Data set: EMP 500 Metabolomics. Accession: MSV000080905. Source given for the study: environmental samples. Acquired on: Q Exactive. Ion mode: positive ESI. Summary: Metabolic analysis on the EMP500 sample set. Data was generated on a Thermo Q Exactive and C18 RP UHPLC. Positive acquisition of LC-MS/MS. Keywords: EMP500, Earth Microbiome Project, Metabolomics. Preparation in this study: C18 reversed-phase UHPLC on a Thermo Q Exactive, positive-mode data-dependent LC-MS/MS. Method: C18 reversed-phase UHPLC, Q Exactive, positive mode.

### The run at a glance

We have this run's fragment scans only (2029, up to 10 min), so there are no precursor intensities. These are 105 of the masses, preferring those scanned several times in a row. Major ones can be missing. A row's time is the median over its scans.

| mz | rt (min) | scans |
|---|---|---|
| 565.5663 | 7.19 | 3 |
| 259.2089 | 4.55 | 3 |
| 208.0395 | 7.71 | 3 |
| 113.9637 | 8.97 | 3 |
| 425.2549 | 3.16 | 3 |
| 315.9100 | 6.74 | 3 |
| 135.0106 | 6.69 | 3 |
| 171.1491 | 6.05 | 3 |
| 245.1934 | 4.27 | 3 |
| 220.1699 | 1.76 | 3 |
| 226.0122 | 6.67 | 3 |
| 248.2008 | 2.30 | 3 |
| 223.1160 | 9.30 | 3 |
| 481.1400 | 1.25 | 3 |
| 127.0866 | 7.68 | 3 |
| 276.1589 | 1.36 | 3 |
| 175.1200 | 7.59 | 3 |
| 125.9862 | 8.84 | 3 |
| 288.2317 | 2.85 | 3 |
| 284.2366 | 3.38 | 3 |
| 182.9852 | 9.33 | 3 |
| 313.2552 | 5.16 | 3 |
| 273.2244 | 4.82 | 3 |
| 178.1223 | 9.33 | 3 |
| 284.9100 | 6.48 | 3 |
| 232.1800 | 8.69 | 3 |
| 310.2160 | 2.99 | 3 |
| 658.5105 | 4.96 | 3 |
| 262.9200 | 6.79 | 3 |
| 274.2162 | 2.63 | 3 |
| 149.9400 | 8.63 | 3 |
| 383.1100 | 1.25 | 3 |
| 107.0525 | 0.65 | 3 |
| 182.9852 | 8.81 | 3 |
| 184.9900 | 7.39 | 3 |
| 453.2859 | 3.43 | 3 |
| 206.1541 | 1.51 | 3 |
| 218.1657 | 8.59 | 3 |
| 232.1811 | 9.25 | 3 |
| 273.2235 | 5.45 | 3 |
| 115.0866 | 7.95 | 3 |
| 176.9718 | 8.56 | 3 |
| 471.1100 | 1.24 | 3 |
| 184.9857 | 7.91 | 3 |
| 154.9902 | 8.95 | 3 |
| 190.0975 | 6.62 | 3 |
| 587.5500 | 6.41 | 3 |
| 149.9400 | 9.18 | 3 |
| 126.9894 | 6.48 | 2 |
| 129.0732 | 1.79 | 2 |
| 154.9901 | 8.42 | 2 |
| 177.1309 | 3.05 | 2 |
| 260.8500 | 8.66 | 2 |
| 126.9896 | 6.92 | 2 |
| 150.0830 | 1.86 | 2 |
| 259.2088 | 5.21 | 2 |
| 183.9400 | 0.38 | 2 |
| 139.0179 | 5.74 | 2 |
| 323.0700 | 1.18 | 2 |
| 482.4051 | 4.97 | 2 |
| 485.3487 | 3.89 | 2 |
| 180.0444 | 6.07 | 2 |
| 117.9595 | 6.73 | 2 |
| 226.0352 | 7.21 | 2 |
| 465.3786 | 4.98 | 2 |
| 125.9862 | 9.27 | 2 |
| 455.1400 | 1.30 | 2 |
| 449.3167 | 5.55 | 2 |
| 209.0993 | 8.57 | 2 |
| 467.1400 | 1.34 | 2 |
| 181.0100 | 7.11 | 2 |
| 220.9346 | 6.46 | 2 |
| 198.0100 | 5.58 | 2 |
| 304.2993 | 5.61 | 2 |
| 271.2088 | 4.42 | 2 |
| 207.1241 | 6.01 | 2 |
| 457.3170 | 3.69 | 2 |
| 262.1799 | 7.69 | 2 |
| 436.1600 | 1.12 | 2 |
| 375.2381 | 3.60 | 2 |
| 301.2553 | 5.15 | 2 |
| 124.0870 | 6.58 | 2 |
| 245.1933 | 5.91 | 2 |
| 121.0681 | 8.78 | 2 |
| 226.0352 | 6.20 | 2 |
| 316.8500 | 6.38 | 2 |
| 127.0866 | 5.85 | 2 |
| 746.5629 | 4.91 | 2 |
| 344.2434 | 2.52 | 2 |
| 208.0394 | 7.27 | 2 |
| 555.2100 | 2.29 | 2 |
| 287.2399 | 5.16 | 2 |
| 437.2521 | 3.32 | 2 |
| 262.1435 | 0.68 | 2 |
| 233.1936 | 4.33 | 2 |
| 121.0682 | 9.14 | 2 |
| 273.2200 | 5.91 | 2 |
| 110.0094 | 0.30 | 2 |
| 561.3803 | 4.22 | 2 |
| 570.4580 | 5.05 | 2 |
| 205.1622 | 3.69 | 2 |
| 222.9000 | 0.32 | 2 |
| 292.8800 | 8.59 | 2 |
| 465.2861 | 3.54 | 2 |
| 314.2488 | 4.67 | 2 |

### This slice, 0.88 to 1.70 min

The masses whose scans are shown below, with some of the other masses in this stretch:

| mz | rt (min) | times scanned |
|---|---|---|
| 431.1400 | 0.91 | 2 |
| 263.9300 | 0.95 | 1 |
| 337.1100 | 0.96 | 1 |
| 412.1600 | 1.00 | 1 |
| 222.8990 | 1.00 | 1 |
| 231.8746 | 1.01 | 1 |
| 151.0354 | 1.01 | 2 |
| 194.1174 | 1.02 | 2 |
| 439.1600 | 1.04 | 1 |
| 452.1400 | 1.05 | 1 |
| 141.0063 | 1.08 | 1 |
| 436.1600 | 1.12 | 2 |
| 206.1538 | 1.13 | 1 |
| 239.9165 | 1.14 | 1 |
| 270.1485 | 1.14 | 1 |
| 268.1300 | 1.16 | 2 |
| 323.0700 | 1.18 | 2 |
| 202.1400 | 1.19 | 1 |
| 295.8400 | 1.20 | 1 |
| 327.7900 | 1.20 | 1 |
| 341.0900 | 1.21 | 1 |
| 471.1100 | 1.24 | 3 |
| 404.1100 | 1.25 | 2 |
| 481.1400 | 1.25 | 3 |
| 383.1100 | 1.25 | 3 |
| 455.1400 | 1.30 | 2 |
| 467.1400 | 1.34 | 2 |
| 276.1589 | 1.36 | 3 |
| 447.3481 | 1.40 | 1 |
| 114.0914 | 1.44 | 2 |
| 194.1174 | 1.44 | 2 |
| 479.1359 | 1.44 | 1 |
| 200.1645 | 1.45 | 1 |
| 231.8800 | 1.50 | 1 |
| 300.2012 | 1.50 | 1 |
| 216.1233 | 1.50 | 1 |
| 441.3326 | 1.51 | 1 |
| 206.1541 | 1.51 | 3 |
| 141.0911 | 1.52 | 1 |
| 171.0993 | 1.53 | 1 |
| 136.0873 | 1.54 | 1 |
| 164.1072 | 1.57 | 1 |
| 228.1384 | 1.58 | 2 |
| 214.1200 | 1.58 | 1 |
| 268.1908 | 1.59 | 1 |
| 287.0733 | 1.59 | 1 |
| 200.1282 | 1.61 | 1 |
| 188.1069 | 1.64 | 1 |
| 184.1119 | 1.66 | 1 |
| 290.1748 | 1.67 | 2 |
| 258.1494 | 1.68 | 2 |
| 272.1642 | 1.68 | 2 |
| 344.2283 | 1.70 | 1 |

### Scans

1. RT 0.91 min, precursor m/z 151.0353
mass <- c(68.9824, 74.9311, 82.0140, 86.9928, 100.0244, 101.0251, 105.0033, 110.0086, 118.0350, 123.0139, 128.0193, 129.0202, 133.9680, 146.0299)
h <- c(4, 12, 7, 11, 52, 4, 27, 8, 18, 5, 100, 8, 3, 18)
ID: Probably not a sample metabolite as such: magnesium adduct ion, MgC5H7N2O2+.

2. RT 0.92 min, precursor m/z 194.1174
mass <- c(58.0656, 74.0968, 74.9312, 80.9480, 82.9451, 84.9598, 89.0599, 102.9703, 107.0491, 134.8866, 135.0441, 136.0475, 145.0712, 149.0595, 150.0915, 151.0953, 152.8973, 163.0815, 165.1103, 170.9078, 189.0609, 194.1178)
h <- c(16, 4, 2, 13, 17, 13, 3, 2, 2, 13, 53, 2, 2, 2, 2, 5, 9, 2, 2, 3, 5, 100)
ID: Ion C11H16NO2+, likely [M+H]+ of C11H15NO2; structure open.
Annotated peaks:
58.0656: C3H8N+ loss of C8H8O2
74.0968: C4H12N+ loss of C7H4O2
107.0491: C7H7O+ loss of C4H9NO
135.0441: C8H7O2+ loss of C3H9N
150.0915: C9H12NO+ loss of C2H4O
194.1178: C11H16NO2+ (precursor)

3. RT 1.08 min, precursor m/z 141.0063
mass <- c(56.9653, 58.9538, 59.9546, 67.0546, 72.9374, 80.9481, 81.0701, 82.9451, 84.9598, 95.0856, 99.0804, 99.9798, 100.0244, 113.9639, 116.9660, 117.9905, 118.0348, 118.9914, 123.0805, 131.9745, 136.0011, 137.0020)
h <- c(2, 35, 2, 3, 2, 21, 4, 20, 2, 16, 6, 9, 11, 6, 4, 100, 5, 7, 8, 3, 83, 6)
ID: Probably not a sample metabolite as such: magnesium adduct ion, MgC4H6N2Cl+.

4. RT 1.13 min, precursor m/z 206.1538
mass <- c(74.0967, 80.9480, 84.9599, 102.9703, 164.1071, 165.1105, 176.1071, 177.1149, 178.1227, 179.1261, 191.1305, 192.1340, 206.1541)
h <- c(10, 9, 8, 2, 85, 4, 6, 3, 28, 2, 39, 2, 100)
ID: Ion C13H20NO+, likely [M+H]+ of C13H19NO; structure open.
Annotated peaks:
74.0967: C4H12N+ loss of C9H8O
164.1071: C10H14NO+ loss of C3H6
176.1071: C11H14NO+ loss of C2H6
178.1227: C11H16NO+ loss of C2H4
191.1305: C12H17NO+•
206.1541: C13H20NO+ (precursor)

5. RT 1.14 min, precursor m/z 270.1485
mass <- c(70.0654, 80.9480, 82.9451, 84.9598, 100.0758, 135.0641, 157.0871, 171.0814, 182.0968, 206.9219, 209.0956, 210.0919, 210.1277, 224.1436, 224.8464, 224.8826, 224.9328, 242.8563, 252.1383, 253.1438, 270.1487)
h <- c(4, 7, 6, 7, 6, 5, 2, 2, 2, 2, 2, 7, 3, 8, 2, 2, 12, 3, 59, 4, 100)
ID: Ion C17H20NO2+, likely [M+H]+ of C17H19NO2; structure open.
Annotated peaks:
70.0654: C4H8N+
100.0758: C5H10NO+ loss of C12H10O
210.0919: C14H12NO+ loss of C3H8O
210.1277: C15H16N+ loss of C2H4O2
224.1436: C16H18N+ loss of CH2O2
252.1383: C17H18NO+ loss of H2O
270.1487: C17H20NO2+ (precursor)

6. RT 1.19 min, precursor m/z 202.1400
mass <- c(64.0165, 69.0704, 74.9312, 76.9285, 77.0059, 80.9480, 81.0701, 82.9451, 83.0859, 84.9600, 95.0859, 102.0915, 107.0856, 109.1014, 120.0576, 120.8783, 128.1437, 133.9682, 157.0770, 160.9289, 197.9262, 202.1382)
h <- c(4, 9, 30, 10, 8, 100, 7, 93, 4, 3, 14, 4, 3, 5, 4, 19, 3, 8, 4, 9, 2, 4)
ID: Formula: undetermined. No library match.

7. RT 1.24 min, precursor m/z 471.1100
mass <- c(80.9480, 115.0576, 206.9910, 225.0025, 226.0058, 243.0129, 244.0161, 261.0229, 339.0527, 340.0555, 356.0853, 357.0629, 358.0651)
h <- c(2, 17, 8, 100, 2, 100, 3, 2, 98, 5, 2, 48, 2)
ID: Candidate ion formulas, none certain: C24H23O8S+, score 0.25. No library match.

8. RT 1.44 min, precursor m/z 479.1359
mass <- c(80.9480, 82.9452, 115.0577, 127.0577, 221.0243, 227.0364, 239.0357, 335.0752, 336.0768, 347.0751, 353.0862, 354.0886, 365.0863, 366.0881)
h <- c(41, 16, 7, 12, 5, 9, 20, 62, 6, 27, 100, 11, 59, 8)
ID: Candidate ion formulas, none certain: C22H24N4NaO5S+, score 0.09. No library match.

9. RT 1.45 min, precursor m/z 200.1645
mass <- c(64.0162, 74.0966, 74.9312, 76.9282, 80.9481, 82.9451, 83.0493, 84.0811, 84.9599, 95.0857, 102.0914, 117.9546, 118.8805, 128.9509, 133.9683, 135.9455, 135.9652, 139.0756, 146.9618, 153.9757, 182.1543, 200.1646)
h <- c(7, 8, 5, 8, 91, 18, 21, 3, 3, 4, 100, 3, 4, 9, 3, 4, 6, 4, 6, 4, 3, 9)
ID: The ion is C11H22NO2+.
Annotated peaks:
74.0966: C4H12N+ loss of C7H10O2
83.0493: C5H7O+ loss of C6H15NO
102.0914: C5H12NO+ loss of C6H10O
200.1646: C11H22NO2+ (precursor)

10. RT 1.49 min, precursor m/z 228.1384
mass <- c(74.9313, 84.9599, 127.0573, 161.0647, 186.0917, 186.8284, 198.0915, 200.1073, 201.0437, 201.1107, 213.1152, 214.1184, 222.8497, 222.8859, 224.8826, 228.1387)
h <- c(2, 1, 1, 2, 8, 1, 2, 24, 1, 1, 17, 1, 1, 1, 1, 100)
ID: The ion is C15H18NO+.
Annotated peaks:
186.0917: C12H12NO+ loss of C3H6
198.0915: C13H12NO+ loss of C2H6
200.1073: C13H14NO+ loss of C2H4
213.1152: C14H15NO+•
228.1387: C15H18NO+ (precursor)

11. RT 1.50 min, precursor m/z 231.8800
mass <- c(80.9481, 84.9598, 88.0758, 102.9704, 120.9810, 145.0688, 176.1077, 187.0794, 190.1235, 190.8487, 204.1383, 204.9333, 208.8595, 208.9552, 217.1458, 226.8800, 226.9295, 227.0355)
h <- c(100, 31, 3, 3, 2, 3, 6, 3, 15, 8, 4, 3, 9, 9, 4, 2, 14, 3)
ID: Likely inorganic or metal-containing ion.

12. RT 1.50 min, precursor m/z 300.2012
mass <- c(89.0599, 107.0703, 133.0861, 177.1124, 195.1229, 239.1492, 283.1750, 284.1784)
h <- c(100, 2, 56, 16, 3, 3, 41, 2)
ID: Best structure, with high confidence: Hexaethylene glycol, OCCOCCOCCOCCOCCOCCO (C12H26O7, [M+NH4]+). Class: Organooxygen compounds.
Annotated peaks:
89.0599: C4H9O2+ (*CCOCCO)
133.0861: C6H13O3+ (*CCOCCOCCO)
283.1750: C12H27O7+ loss of NH3
Chance of each structure for C12H26O7 [M+NH4]+:
Hexaethylene glycol, OCCOCCOCCOCCOCCOCCO (0.95)
something else (0.05)

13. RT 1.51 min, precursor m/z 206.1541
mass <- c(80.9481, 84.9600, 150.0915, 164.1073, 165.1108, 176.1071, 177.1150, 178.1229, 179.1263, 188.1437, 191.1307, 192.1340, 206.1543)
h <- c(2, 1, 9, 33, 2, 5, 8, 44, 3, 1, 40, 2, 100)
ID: Ion C13H20NO+, likely [M+H]+ of C13H19NO; structure open.
Annotated peaks:
150.0915: C9H12NO+ loss of C4H8
164.1073: C10H14NO+ loss of C3H6
176.1071: C11H14NO+ loss of C2H6
178.1229: C11H16NO+ loss of C2H4
191.1307: C12H17NO+•
206.1543: C13H20NO+ (precursor)

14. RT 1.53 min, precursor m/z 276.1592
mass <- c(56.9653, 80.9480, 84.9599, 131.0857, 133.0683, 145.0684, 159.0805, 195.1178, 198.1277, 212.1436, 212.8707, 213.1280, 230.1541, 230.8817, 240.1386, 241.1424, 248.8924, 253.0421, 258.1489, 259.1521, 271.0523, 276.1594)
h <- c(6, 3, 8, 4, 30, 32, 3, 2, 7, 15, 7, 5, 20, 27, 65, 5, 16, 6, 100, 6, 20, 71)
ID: Ion C16H22NO3+, likely [M+H]+ of C16H21NO3; structure open.
Annotated peaks:
198.1277: C14H16N+ loss of C2H6O3
212.1436: C15H18N+ loss of CH2O2 + H2O
213.1280: C15H17O+ loss of CH5NO2
230.1541: C15H20NO+ loss of CH2O2
240.1386: C16H18NO+ loss of 2 H2O
258.1489: C16H20NO2+ loss of H2O
276.1594: C16H22NO3+ (precursor)

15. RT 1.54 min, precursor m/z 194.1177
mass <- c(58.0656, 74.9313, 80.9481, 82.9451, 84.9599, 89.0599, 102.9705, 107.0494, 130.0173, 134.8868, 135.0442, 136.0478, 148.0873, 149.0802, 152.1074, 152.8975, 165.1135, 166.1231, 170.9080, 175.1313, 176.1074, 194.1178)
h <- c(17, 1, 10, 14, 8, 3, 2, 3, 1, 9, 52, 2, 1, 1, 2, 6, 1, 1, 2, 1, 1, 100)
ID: Ion C11H16NO2+, likely [M+H]+ of C11H15NO2; structure open.
Annotated peaks:
58.0656: C3H8N+ loss of C8H8O2
107.0494: C7H7O+ loss of C4H9NO
135.0442: C8H7O2+ loss of C3H9N
194.1178: C11H16NO2+ (precursor)

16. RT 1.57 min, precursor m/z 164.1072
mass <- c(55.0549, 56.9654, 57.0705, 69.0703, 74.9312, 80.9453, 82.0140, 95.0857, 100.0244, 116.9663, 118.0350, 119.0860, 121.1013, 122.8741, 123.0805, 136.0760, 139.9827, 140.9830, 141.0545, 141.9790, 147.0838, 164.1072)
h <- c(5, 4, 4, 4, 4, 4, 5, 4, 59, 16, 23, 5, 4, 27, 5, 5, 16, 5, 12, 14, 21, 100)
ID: Best ion formula, uncertain: C10H14NO+. Much of the strong signal is not assigned to this ion.

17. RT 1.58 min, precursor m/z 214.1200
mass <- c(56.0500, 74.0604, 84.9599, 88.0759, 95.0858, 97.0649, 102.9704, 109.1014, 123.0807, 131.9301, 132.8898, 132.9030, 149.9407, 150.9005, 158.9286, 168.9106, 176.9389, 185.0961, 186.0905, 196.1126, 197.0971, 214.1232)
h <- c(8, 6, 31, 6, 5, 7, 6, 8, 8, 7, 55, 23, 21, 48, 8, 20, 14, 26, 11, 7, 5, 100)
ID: Fragments with one fitting formula: 109.1014 C8H13+, 95.0858 C7H11+, 88.0759 C4H10NO+, 74.0604 C3H8NO+, 56.0500 C3H6N+. Formula: undetermined. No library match.

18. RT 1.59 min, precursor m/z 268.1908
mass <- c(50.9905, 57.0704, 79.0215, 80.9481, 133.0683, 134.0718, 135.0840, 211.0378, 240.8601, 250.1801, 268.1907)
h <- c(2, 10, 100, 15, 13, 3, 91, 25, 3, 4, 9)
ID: Best ion formula, uncertain: C15H26NO3+. Much of the strong signal is not assigned to this ion.

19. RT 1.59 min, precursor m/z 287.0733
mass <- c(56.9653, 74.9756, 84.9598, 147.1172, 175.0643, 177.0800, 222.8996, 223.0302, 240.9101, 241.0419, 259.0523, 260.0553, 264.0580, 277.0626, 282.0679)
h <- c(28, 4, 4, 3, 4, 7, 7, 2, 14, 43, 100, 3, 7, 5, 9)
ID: Likely metal adduct ion.

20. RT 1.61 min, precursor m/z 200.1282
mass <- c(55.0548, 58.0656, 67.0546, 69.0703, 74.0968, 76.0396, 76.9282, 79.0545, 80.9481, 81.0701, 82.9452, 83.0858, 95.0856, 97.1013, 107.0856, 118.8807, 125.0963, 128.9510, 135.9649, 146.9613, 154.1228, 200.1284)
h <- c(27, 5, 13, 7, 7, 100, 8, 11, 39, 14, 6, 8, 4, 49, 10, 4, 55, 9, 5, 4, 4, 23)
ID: The ion is C10H18NO3+. Class: Carboxylic acids and derivatives.
Annotated peaks:
55.0548: C4H7+ loss of C6H11NO3
58.0656: C3H8N+ loss of C7H10O3
67.0546: C5H7+ loss of C5H11NO3
69.0703: C5H9+ loss of C5H9NO3
74.0968: C4H12N+ loss of C6H6O3
76.0396: C2H6NO2+ loss of C8H12O
79.0545: C6H7+ loss of C4H11NO3
81.0701: C6H9+ loss of C4H9NO3
83.0858: C6H11+ loss of C4H7NO3
95.0856: C7H11+ loss of C3H7NO3
97.1013: C7H13+ loss of C3H5NO3
107.0856: C8H11+ loss of C2H7NO3
125.0963: C8H13O+ loss of C2H5NO2
154.1228: C9H16NO+ loss of CH2O2
200.1284: C10H18NO3+ (precursor)

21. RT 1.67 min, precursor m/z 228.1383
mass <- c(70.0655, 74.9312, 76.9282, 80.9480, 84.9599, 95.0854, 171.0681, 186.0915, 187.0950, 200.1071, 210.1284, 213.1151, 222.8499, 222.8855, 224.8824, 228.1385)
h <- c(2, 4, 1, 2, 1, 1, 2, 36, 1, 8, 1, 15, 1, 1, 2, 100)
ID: The ion is C15H18NO+.
Annotated peaks:
70.0655: C4H8N+ loss of C11H10O
186.0915: C12H12NO+ loss of C3H6
200.1071: C13H14NO+ loss of C2H4
210.1284: C15H16N+ loss of H2O
213.1151: C14H15NO+•
228.1385: C15H18NO+ (precursor)

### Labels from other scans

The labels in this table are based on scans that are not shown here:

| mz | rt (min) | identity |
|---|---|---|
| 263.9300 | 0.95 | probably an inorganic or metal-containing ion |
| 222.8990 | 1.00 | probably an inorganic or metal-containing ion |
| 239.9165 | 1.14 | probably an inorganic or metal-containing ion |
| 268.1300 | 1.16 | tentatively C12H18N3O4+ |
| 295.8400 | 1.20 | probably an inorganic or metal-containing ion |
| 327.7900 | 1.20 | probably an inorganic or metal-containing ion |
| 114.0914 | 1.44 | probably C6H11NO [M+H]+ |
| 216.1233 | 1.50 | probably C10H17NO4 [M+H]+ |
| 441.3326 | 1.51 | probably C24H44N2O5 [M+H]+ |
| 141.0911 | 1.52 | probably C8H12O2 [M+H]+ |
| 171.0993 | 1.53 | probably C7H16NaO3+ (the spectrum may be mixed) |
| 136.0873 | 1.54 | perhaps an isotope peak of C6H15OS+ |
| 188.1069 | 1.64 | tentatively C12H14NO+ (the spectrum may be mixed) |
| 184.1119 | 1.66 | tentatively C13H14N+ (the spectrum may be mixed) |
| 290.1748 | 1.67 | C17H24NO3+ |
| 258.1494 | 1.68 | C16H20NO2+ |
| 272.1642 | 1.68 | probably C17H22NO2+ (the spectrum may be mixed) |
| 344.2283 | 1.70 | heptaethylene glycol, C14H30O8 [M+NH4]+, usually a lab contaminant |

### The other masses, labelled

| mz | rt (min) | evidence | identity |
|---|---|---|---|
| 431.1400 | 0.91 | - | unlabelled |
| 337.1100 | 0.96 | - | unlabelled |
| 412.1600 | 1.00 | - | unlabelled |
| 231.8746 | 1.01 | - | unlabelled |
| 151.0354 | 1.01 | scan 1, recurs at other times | probably a magnesium adduct ion (perhaps background, or a peak's tail) |
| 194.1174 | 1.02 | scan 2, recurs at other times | probably C11H15NO2 [M+H]+ (perhaps background, or a peak's tail) |
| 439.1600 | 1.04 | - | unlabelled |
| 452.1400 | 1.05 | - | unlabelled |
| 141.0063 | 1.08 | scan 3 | probably a magnesium adduct ion |
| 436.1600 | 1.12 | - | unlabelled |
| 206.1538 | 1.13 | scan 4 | probably C13H19NO [M+H]+ |
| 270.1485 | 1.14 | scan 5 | probably C17H19NO2 [M+H]+ |
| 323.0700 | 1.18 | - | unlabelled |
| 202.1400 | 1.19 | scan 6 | unlabelled |
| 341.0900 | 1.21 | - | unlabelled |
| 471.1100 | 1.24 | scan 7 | unlabelled |
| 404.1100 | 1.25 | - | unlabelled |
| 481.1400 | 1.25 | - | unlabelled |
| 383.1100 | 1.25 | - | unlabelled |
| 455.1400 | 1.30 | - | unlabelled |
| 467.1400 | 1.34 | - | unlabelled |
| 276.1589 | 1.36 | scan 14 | probably C16H21NO3 [M+H]+ |
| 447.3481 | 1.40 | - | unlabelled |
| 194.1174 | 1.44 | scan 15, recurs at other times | probably C11H15NO2 [M+H]+ (perhaps background, or a peak's tail) |
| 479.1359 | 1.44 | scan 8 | unlabelled |
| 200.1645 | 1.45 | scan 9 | C11H22NO2+ |
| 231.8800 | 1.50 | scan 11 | probably an inorganic or metal-containing ion |
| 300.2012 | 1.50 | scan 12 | Hexaethylene glycol, C12H26O7 [M+NH4]+, usually a lab contaminant |
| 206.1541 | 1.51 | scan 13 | probably C13H19NO [M+H]+ |
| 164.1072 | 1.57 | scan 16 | tentatively C10H14NO+ (the spectrum may be mixed) |
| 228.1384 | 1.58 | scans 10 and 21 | C15H18NO+ |
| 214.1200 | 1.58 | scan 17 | unlabelled |
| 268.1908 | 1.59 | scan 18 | tentatively C15H26NO3+ (the spectrum may be mixed) |
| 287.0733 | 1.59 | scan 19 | probably a metal adduct ion |
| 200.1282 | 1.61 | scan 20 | C10H18NO3+ |